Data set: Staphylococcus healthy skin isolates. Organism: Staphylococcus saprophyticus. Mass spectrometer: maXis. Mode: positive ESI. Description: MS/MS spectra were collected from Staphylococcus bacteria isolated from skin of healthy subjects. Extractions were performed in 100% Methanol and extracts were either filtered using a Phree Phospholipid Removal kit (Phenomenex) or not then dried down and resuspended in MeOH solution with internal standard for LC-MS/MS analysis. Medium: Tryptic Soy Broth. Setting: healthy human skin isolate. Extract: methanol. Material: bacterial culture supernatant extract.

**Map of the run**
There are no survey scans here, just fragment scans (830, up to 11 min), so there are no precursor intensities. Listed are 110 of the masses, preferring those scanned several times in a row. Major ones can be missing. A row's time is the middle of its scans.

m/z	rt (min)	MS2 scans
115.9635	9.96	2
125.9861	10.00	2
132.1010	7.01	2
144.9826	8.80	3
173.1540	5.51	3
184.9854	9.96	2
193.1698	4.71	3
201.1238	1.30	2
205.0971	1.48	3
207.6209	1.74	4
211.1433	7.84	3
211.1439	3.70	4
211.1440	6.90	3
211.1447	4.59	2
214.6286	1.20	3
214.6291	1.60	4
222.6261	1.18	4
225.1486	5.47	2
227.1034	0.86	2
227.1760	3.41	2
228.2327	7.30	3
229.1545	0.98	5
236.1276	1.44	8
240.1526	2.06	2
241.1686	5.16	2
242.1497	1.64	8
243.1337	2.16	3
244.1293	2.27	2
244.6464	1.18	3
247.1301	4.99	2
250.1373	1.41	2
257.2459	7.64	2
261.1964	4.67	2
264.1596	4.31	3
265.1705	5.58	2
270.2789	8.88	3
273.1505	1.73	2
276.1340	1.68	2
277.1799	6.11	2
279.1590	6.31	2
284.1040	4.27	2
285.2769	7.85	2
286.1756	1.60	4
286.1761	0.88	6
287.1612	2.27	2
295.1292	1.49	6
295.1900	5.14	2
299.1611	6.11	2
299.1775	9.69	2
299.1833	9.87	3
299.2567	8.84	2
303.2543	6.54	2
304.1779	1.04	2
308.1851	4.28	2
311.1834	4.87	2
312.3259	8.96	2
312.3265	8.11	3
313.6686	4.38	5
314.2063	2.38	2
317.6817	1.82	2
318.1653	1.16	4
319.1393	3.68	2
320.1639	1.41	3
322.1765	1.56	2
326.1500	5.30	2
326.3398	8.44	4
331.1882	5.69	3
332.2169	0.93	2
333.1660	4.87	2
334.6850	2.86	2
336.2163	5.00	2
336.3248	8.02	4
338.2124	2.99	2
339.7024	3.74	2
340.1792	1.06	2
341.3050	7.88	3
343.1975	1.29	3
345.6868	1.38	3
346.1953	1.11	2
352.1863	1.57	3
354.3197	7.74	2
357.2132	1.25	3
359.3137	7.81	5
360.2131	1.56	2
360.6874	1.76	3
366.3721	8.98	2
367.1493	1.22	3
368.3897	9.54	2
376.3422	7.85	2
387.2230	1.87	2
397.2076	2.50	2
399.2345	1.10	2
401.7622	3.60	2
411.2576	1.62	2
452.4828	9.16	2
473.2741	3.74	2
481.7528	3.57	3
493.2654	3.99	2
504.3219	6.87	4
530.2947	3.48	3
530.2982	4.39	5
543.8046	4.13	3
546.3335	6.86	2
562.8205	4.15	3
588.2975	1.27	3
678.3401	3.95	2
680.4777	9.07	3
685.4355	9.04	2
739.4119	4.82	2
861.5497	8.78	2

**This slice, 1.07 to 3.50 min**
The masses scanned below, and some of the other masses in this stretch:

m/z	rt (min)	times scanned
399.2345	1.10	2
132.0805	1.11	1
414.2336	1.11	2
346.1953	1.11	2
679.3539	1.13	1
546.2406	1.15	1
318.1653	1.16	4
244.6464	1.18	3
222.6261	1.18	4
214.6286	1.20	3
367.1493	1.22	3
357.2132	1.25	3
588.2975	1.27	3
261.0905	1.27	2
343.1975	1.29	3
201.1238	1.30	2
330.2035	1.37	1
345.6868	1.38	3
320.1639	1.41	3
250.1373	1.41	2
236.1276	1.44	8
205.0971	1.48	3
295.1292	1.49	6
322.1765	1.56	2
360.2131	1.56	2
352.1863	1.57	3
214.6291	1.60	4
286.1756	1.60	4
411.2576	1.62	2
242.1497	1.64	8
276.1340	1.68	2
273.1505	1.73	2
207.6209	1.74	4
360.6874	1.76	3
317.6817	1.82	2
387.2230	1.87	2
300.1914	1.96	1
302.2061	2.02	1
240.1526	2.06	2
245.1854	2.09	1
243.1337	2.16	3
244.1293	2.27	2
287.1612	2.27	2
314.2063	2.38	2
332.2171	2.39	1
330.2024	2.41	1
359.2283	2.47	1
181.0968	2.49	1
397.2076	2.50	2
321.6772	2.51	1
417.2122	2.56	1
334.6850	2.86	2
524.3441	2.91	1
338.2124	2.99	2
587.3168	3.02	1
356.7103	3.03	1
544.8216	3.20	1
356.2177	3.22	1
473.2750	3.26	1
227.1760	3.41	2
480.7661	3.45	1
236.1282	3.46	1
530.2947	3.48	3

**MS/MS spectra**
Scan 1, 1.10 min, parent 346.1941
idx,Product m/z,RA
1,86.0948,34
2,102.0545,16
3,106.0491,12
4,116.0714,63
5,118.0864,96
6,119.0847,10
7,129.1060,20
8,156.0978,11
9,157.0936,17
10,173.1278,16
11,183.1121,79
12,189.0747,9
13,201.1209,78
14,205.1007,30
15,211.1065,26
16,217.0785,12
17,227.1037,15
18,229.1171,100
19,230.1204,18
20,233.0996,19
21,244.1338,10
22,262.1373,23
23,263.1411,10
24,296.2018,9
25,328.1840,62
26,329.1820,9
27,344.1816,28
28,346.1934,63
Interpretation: [M+H]+ of C15H27N3O6; a weak lead is Glu-Val-Val, CC(C)C(NC(=O)C(NC(=O)C(N)CCC(=O)O)C(C)C)C(=O)O or something close to it.
Fragment ions:
- 86.0948 C5H12N+
- 102.0545 C4H8NO2+
- 106.0491 C3H8NO3+
- 116.0714 C5H10NO2+
- 118.0864 C5H12NO2+
- 119.0847 C9H11+
- 173.1278 C8H17N2O2+
- 183.1121 C9H15N2O2+
- 189.0747 C8H13O5+
- 201.1209 C9H17N2O3+
- 211.1065 C10H15N2O3+
- 227.1037 C10H15N2O4+
- 229.1171 C10H17N2O4+
- 233.0996 C10H17O6+
- 262.1373 C10H20N3O5+
- 328.1840 C15H26N3O5+
- 346.1934 precursor
Ranked candidates for C15H27N3O6 [M+H]+:
- Glu-Val-Val, CC(C)C(NC(=O)C(NC(=O)C(N)CCC(=O)O)C(C)C)C(=O)O (36%)
- not listed (64%)

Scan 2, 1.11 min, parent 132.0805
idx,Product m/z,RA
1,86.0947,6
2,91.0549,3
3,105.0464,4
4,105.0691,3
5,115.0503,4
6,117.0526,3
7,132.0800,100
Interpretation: The ion is C9H10N+.

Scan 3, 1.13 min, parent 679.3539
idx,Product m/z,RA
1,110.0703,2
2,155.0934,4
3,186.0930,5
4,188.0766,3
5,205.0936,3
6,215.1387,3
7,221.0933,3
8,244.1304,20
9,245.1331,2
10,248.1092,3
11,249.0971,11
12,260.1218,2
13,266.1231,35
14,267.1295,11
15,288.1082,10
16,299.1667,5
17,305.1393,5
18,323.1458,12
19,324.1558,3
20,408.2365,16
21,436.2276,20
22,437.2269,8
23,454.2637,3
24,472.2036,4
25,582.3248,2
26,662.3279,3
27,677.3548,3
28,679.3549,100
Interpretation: Likely formula C29H46N10O9 ([M+H]+, ion C29H47N10O9+).
Fragment ions:
- 110.0703 C5H8N3+
- 155.0934 C6H11N4O+
- 188.0766 C5H10N5O3+
- 215.1387 C10H19N2O3+
- 582.3248 C26H44N7O8+
- 662.3279 C29H44N9O9+
- 679.3549 precursor
Ranked candidates for C29H46N10O9 [M+H]+:
- CC(C)CC(NC(=O)CNC(=O)C(CCC(N)=O)NC(=O)C(N)Cc1cnc[nH]1)C(=O)N1CCCC1C(=O)NC(CCC(N)=O)C(=O)O (14%)
- CCC(C)C(NC(=O)CNC(=O)C(CCC(N)=O)NC(=O)C(N)Cc1cnc[nH]1)C(=O)N1CCCC1C(=O)NC(CCC(N)=O)C(=O)O (in silico) (4%)
- not listed (82%)

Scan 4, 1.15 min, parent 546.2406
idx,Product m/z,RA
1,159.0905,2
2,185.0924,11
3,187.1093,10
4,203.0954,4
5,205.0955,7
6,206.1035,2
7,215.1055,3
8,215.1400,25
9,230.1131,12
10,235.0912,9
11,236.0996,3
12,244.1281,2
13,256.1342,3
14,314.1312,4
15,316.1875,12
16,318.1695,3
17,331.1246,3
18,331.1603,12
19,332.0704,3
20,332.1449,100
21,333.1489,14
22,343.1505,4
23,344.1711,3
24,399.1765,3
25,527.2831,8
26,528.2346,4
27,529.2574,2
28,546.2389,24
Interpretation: Likely formula C22H35N5O11 ([M+H]+, ion C22H36N5O11+). Likely class: Polypeptides.
Fragment ions:
- 185.0924 C8H13N2O3+
- 215.1400 C10H19N2O3+
- 230.1131 C9H16N3O4+
- 235.0912 C8H15N2O6+
- 546.2389 precursor
Ranked candidates for C22H35N5O11 [M+H]+:
- CC(C)C(NC(=O)C(N)CC(=O)O)C(=O)N1CCCC1C(=O)NC(CO)C(=O)NC(CCC(=O)O)C(=O)O (in silico) (11%)
- CC(C)C(N)C(=O)NC(CC(=O)O)C(=O)N1CCCC1C(=O)NC(CO)C(=O)NC(CCC(=O)O)C(=O)O (in silico) (4%)
- not listed (85%)

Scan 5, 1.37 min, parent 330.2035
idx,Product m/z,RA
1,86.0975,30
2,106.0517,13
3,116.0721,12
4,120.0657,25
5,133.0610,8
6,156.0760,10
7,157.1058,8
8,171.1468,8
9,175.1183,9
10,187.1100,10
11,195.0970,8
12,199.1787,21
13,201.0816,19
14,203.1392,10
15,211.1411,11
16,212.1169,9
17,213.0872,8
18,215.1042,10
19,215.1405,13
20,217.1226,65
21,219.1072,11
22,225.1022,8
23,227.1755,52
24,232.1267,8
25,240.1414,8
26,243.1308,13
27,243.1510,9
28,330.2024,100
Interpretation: Likely formula C15H27N3O5 ([M+H]+, ion C15H28N3O5+). This scan alone may not settle the call.
Fragment ions:
- 86.0975 C5H12N+
- 116.0721 C5H10NO2+
- 120.0657 C4H10NO3+
- 133.0610 C4H9N2O3+
- 156.0760 C6H10N3O2+
- 187.1100 C13H15O+
- 195.0970 C6H15N2O5+
- 199.1787 C11H23N2O+
- 203.1392 C9H19N2O3+
- 212.1169 C13H14N3+
- 213.0872 C9H13N2O4+
- 215.1405 C10H19N2O3+
- 217.1226 C14H17O2+
- 227.1755 C12H23N2O2+
- 232.1267 C9H18N3O4+
- 243.1308 C11H19N2O4+
- 330.2024 precursor
Ranked candidates for C15H27N3O5 [M+H]+:
- Ile-Pro-Thr, CCC(C)C(N)C(=O)N1CCCC1C(=O)NC(C(=O)O)C(C)O (14%)
- Leu-Pro-Thr, CC(C)CC(N)C(=O)N1CCCC1C(=O)NC(C(=O)O)C(C)O (5%)
- not listed (81%)

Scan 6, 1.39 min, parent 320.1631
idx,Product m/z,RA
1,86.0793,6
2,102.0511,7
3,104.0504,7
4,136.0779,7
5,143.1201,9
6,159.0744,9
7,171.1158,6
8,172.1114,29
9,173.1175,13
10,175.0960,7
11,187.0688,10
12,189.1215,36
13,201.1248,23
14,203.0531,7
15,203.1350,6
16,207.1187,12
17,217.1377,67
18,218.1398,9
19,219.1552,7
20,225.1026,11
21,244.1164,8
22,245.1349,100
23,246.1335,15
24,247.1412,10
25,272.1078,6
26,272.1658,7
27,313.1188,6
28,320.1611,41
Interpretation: Likely formula C13H25N3O4S ([M+H]+, ion C13H26N3O4S+). Likely class: Carboxylic acids and derivatives.
Fragment ions:
- 104.0504 C7H6N+
- 136.0779 C5H14NOS+
- 159.0744 C6H11N2O3+
- 172.1114 C12H14N+
- 175.0960 C8H15O4+
- 187.0688 C7H11N2O4+
- 189.1215 C8H17N2O3+
- 201.1248 C9H17N2O3+
- 217.1377 C10H21N2OS+
- 272.1078 C11H18N3O3S+
- 320.1611 precursor
Ranked candidates for C13H25N3O4S [M+H]+:
- Met-Leu-Gly, CSCCC(N)C(=O)NC(CC(C)C)C(=O)NCC(=O)O (12%)
- Met-Ile-Gly, CCC(C)C(NC(=O)C(N)CCSC)C(=O)NCC(=O)O (11%)
- not listed (77%)

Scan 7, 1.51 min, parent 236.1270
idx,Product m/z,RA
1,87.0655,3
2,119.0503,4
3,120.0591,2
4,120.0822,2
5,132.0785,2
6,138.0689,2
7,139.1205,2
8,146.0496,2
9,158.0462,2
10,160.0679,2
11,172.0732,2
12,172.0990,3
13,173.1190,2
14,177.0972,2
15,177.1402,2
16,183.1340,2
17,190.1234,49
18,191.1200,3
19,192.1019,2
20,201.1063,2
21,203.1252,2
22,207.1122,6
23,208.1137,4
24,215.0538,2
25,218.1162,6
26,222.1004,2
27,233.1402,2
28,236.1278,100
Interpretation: Likely formula C13H17NO3 ([M+H]+, ion C13H18NO3+).
Fragment ions:
- 119.0503 C8H7O+
- 190.1234 C12H16NO+
- 192.1019 C11H14NO2+
- 218.1162 C13H16NO2+
- 236.1278 precursor

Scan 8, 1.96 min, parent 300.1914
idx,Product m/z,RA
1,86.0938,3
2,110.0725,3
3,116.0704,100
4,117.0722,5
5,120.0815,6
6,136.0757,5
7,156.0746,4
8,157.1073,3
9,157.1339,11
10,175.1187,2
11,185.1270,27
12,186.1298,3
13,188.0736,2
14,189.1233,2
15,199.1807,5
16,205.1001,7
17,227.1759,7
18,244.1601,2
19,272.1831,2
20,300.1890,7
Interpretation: Likely formula C14H25N3O4 ([M+H]+, ion C14H26N3O4+).
Fragment ions:
- 116.0704 C5H10NO2+
- 120.0815 C8H10N+
- 136.0757 C8H10NO+
- 156.0746 C6H10N3O2+
- 157.1339 C8H17N2O+
- 185.1270 C9H17N2O2+
- 199.1807 C11H23N2O+
- 227.1759 C12H23N2O2+
- 300.1890 precursor
Ranked candidates for C14H25N3O4 [M+H]+:
- Leu-Ala-Pro, CC(C)CC(N)C(=O)NC(C)C(=O)N1CCCC1C(=O)O (6%)
- Ala-Ile-Pro, CCC(C)C(NC(=O)C(C)N)C(=O)N1CCCC1C(=O)O (4%)
- Ile-Ala-Pro, CCC(C)C(N)C(=O)NC(C)C(=O)N1CCCC1C(=O)O (3%)
- not listed (87%)

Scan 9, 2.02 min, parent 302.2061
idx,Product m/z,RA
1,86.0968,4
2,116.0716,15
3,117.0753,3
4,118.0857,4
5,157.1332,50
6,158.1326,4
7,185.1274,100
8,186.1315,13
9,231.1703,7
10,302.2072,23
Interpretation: Likely formula C14H27N3O4 ([M+H]+, ion C14H28N3O4+).
Fragment ions:
- 116.0716 C5H10NO2+
- 157.1332 C8H17N2O+
- 185.1274 C9H17N2O2+
- 231.1703 C11H23N2O3+
- 302.2072 precursor
Ranked candidates for C14H27N3O4 [M+H]+:
- Ala-Ile-Val, CCC(C)C(NC(=O)C(C)N)C(=O)NC(C(=O)O)C(C)C (7%)
- Ala-Leu-Val, CC(C)CC(NC(=O)C(C)N)C(=O)NC(C(=O)O)C(C)C (5%)
- not listed (88%)

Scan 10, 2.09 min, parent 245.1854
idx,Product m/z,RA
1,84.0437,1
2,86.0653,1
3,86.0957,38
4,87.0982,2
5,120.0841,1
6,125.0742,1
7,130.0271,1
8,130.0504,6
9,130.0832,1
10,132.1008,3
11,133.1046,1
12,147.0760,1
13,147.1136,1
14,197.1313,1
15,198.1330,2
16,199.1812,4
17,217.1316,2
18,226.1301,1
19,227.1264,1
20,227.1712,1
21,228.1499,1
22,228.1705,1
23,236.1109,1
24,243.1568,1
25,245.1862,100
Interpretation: Likely formula C12H24N2O3 ([M+H]+, ion C12H25N2O3+).
Fragment ions:
- 86.0957 C5H12N+
- 130.0504 C5H8NO3+
- 132.1008 C6H14NO2+
- 199.1812 C11H23N2O+
- 245.1862 precursor
Ranked candidates for C12H24N2O3 [M+H]+:
- Leucylleucine, CC(C)CC(N)C(=O)NC(CC(C)C)C(=O)O (25%)
- H-Leu-Ile-OH, CCC(C)C(NC(=O)C(N)CC(C)C)C(=O)O (9%)
- H-Ile-Leu-OH, CCC(C)C(N)C(=O)NC(CC(C)C)C(=O)O (6%)
- 2-(2-aminohexanoylamino)-4-methylpentanoic acid, CCCCC(N)C(=O)NC(CC(C)C)C(=O)O (3%)
- not listed (57%)

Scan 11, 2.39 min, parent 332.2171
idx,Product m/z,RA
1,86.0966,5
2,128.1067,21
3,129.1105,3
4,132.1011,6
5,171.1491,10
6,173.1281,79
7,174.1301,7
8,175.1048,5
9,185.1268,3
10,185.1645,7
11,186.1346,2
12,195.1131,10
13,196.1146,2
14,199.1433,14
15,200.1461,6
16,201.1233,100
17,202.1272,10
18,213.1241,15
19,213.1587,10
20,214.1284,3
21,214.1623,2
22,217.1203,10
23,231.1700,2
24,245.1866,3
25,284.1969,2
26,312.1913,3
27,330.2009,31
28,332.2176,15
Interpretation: Likely formula C15H29N3O5 ([M+H]+, ion C15H30N3O5+).
Fragment ions:
- 86.0966 C5H12N+
- 128.1067 C7H14NO+
- 132.1011 C6H14NO2+
- 171.1491 C9H19N2O+
- 173.1281 C8H17N2O2+
- 185.1645 C10H21N2O+
- 199.1433 C10H19N2O2+
- 201.1233 C9H17N2O3+
- 213.1241 C10H17N2O3+
- 213.1587 C11H21N2O2+
- 332.2176 precursor
Ranked candidates for C15H29N3O5 [M+H]+:
- Ser-Ile-Ile, CCC(C)C(NC(=O)C(NC(=O)C(N)CO)C(C)CC)C(=O)O (14%)
- Ser-Leu-Leu, CC(C)CC(NC(=O)C(CC(C)C)NC(=O)C(N)CO)C(=O)O (14%)
- Ser-Ile-Leu, CCC(C)C(NC(=O)C(N)CO)C(=O)NC(CC(C)C)C(=O)O (11%)
- Thr-Val-Leu, CC(C)CC(NC(=O)C(NC(=O)C(N)C(C)O)C(C)C)C(=O)O (10%)
- Ser-Leu-Ile, CCC(C)C(NC(=O)C(CC(C)C)NC(=O)C(N)CO)C(=O)O (8%)
- not listed (43%)

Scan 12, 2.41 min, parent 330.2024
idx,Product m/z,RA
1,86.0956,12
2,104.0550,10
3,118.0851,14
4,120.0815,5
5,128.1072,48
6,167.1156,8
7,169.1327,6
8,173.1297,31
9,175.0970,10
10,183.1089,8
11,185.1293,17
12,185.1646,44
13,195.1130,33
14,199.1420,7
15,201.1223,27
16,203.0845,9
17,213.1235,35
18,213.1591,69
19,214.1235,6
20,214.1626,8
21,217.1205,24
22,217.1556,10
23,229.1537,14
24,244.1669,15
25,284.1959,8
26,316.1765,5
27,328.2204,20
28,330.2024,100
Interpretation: Likely formula C15H27N3O5 ([M+H]+, ion C15H28N3O5+).
Fragment ions:
- 86.0956 C5H12N+
- 118.0851 C5H12NO2+
- 120.0815 C8H10N+
- 128.1072 C7H14NO+
- 169.1327 C9H17N2O+
- 173.1297 C8H17N2O2+
- 175.0970 C8H15O4+
- 185.1293 C9H17N2O2+
- 185.1646 C10H21N2O+
- 195.1130 C10H15N2O2+
- 199.1420 C10H19N2O2+
- 201.1223 C9H17N2O3+
- 213.1235 C10H17N2O3+
- 213.1591 C11H21N2O2+
- 214.1235 C14H16NO+
- 217.1556 C10H21N2O3+
- 229.1537 C11H21N2O3+
- 244.1669 C11H22N3O3+
- 284.1959 C14H26N3O3+
- 330.2024 precursor

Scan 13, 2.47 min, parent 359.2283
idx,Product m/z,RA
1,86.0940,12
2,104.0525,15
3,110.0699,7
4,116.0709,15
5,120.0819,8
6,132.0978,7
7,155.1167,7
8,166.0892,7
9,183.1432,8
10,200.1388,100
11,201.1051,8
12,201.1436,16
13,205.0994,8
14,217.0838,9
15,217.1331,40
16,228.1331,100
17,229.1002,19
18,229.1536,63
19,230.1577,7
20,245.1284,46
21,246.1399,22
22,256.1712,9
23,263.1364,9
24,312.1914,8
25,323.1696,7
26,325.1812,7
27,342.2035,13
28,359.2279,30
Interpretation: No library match. No formula scored well. Precursor loses NH3 to 342.2035. Small ions: 116.0709 C5H10NO2+.

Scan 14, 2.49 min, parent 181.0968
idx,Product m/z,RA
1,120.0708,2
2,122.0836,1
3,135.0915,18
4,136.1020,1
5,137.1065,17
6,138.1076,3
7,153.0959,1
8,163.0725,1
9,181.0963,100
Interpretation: The ion is C9H13N2O2+.
Fragment ions:
- 135.0915 C8H11N2+
- 137.1065 C8H13N2+
- 181.0963 precursor

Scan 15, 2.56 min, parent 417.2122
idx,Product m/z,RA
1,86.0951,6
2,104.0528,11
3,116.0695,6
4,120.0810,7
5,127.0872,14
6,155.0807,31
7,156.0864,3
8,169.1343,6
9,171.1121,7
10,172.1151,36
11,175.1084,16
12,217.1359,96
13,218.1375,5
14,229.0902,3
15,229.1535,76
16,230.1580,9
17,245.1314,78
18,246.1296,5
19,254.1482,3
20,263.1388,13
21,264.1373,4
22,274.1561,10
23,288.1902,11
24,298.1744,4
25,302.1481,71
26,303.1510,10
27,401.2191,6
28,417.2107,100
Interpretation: Likely formula C21H28N4O5 ([M+H]+, ion C21H29N4O5+).
Fragment ions:
- 86.0951 C5H12N+
- 116.0695 C5H10NO2+
- 120.0810 C8H10N+
- 127.0872 C6H11N2O+
- 155.0807 C7H11N2O2+
- 169.1343 C9H17N2O+
- 171.1121 C8H15N2O2+
- 175.1084 C7H15N2O3+
- 229.1535 C11H21N2O3+
- 245.1314 C19H17+
- 246.1296 C18H16N+
- 263.1388 C14H19N2O3+
- 264.1373 C18H18NO+
- 298.1744 C14H24N3O4+
- 302.1481 C16H20N3O3+
- 417.2107 precursor
Ranked candidates for C21H28N4O5 [M+H]+:
- NCC(=O)N1CCCC1C(=O)NC(Cc1ccccc1)C(=O)N1CCCC1C(=O)O (in silico) (19%)
- not listed (81%)

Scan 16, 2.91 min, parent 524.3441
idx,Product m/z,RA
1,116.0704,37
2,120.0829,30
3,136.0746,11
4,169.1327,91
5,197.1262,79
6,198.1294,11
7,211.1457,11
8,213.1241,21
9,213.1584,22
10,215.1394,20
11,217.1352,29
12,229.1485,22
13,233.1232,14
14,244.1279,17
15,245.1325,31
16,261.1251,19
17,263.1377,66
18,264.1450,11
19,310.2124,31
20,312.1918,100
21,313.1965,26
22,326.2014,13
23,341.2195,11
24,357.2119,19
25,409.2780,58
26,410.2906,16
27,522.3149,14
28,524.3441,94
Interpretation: Likely formula C26H45N5O6 ([M+H]+, ion C26H46N5O6+). Likely class: Polypeptides.
Fragment ions:
- 116.0704 C5H10NO2+
- 136.0746 C8H10NO+
- 169.1327 C9H17N2O+
- 213.1241 C10H17N2O3+
- 213.1584 C11H21N2O2+
- 215.1394 C10H19N2O3+
- 217.1352 C13H17N2O+
- 233.1232 C8H17N4O4+
- 244.1279 C10H18N3O4+
- 245.1325 C19H17+
- 310.2124 C16H28N3O3+
- 312.1918 C15H26N3O4+
- 326.2014 C11H28N5O6+
- 341.2195 C16H29N4O4+
- 357.2119 C16H29N4O5+
- 409.2780 C21H37N4O4+
- 524.3441 precursor
Ranked candidates for C26H45N5O6 [M+H]+:
- CC(C)CC(NC(=O)C(N)C(C)C)C(=O)N1CCCC1C(=O)NC(C(=O)N1CCCC1C(=O)O)C(C)C (13%)
- CCC(C)C(NC(=O)C(N)C(C)C)C(=O)N1CCCC1C(=O)NC(C(=O)N1CCCC1C(=O)O)C(C)C (in silico) (3%)
- not listed (84%)

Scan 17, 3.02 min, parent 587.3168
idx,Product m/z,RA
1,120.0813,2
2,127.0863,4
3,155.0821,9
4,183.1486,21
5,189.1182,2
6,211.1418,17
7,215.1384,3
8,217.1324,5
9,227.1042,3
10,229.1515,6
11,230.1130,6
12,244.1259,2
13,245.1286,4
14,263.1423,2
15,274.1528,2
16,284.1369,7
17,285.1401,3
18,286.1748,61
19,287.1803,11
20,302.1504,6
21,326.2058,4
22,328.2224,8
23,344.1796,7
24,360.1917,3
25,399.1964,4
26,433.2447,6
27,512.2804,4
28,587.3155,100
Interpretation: Likely formula C29H42N6O7 ([M+H]+, ion C29H43N6O7+). This scan alone may not settle the call.
Fragment ions:
- 127.0863 C6H11N2O+
- 155.0821 C7H11N2O2+
- 183.1486 C10H19N2O+
- 215.1384 C10H19N2O3+
- 217.1324 C13H17N2O+
- 230.1130 C9H16N3O4+
- 245.1286 C14H17N2O2+
- 344.1796 C15H26N3O6+
- 587.3155 precursor

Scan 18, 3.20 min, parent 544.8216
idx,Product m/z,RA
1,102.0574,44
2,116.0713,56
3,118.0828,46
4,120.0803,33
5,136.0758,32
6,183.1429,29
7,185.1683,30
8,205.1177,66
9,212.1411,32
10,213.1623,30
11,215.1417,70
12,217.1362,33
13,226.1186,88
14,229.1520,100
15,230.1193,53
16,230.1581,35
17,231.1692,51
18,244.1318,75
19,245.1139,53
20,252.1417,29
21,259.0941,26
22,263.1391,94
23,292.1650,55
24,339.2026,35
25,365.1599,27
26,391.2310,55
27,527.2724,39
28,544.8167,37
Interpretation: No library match. No formula scored well. Small ions: 116.0713 C5H10NO2+.

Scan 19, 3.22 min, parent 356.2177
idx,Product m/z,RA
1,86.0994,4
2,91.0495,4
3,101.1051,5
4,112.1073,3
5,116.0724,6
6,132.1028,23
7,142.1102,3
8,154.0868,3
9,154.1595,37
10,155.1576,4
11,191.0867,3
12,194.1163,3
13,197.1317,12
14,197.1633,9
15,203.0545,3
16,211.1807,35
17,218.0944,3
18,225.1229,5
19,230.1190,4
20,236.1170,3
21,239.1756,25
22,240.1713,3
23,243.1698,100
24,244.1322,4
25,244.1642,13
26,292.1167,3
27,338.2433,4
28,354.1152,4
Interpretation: Ion formula probably C17H30N3O5+.
Fragment ions:
- 132.1028 C6H14NO2+
- 154.1595 C10H20N+
- 197.1317 C15H17+
- 197.1633 C11H21N2O+
- 211.1807 C12H23N2O+
- 225.1229 C11H17N2O3+
- 230.1190 C14H16NO2+
- 239.1756 C13H23N2O2+
- 243.1698 C12H23N2O3+
- 244.1322 C15H18NO2+
- 244.1642 C11H22N3O3+

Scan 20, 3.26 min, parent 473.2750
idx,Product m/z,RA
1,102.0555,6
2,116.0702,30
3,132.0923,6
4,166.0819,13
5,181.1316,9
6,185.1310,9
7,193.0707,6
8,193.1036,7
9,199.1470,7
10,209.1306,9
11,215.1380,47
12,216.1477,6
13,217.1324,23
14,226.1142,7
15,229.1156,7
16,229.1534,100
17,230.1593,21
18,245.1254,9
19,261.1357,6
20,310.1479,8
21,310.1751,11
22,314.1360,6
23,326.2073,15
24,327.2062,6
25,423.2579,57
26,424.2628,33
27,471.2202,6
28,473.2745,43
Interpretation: Likely formula C25H36N4O5 ([M+H]+, ion C25H37N4O5+).
Fragment ions:
- 102.0555 C4H8NO2+
- 116.0702 C5H10NO2+
- 166.0819 C4H12N3O4+
- 181.1316 C10H17N2O+
- 185.1310 C14H17+
- 193.0707 C8H9N4O2+
- 199.1470 C15H19+
- 215.1380 C10H19N2O3+
- 216.1477 C13H18N3+
- 217.1324 C13H17N2O+
- 229.1156 C10H17N2O4+
- 229.1534 C11H21N2O3+
- 261.1357 C13H17N4O2+
- 310.1751 C15H24N3O4+
- 314.1360 C18H20NO4+
- 327.2062 C20H27N2O2+
- 423.2579 C21H35N4O5+
- 473.2745 precursor
Ranked candidates for C25H36N4O5 [M+H]+:
- CCC(C)C(NC(=O)C1CCCN1C(=O)C(Cc1ccccc1)NC(=O)C1CCCN1)C(=O)O (in silico) (6%)
- CC(C)CC(NC(=O)C1CCCN1C(=O)C(Cc1ccccc1)NC(=O)C1CCCN1)C(=O)O (in silico) (3%)
- CCC(C)C(NC(=O)C1CCCN1C(=O)C1CCCN1C(=O)C(N)Cc1ccccc1)C(=O)O (in silico) (3%)
- not listed (88%)

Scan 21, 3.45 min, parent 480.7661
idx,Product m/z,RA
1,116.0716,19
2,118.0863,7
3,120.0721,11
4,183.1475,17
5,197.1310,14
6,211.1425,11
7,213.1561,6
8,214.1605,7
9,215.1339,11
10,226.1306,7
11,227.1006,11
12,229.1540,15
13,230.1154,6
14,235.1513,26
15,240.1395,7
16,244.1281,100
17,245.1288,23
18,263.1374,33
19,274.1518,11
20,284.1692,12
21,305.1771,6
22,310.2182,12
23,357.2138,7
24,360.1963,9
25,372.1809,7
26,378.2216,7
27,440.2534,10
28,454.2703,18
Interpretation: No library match. No formula scored well. Small ions: 118.0863 C5H12NO2+, 116.0716 C5H10NO2+.

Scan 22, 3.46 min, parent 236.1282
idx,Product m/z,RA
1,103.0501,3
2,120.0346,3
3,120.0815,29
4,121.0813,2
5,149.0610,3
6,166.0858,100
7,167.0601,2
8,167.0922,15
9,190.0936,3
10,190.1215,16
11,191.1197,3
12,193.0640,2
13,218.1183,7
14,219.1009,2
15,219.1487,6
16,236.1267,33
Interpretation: Ion formula probably C13H18NO3+. Likely class: Carboxylic acids and derivatives.
Fragment ions:
- 120.0815 C8H10N+
- 166.0858 C9H12NO2+
- 190.1215 C12H16NO+
- 218.1183 C13H16NO2+
- 236.1267 precursor
Ranked candidates for C13H17NO3 [M+H]+:
- 2-(2-methylpropanoylamino)-3-phenylpropanoic acid, CC(C)C(=O)NC(Cc1ccccc1)C(=O)O (29%)
- Phe-C4:0, CCCC(=O)NC(Cc1ccccc1)C(=O)O (16%)
- not listed (55%)

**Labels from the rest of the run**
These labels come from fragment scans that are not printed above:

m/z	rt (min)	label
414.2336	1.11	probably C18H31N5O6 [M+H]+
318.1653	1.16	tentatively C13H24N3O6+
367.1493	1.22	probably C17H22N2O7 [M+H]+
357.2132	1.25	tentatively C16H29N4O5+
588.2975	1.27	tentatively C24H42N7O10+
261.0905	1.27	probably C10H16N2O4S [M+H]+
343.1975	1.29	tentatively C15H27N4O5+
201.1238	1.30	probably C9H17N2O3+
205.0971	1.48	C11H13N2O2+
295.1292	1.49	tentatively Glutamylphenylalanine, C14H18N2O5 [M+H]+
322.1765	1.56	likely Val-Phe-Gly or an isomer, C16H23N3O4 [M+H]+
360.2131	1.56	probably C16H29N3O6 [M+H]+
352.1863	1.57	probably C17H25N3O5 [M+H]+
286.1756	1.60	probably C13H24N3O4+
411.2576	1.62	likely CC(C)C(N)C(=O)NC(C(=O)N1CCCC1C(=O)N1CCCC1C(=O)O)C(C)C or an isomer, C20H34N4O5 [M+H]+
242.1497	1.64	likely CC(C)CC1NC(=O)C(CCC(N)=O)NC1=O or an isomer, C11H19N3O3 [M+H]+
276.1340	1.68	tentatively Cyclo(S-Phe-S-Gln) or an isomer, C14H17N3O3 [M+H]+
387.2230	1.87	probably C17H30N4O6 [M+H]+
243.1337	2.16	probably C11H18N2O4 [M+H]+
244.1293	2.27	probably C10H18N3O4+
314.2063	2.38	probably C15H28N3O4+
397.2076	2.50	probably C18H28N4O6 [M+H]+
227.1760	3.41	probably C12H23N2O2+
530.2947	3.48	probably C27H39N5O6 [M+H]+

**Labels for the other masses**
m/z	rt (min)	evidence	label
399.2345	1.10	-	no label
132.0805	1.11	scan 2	probably C9H10N+
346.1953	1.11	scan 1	tentatively Glu-Val-Val or an isomer, C15H27N3O6 [M+H]+
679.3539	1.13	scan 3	probably C29H46N10O9 [M+H]+
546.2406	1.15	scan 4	probably C22H35N5O11 [M+H]+
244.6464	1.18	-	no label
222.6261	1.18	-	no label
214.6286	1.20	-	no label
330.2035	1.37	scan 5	probably C15H27N3O5 [M+H]+
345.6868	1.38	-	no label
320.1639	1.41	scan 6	probably C13H25N3O4S [M+H]+
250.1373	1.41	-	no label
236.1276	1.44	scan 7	probably C13H17NO3 [M+H]+
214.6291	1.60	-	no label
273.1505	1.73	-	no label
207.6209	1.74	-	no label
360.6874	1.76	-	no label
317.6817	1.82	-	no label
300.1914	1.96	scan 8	probably C14H25N3O4 [M+H]+
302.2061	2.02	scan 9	probably C14H27N3O4 [M+H]+
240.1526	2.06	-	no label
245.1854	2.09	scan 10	probably C12H24N2O3 [M+H]+
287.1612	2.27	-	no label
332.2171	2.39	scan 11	probably C15H29N3O5 [M+H]+
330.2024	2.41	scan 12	probably C15H27N3O5 [M+H]+
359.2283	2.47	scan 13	no label
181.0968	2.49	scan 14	C9H13N2O2+
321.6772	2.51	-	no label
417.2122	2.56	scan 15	probably C21H28N4O5 [M+H]+
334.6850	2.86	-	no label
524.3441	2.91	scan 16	probably C26H45N5O6 [M+H]+
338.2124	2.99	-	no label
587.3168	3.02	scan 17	probably C29H42N6O7 [M+H]+
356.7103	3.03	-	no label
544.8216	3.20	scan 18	no label
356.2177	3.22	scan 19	tentatively C17H30N3O5+
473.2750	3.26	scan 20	probably C25H36N4O5 [M+H]+
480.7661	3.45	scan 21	no label
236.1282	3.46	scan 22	tentatively C13H18NO3+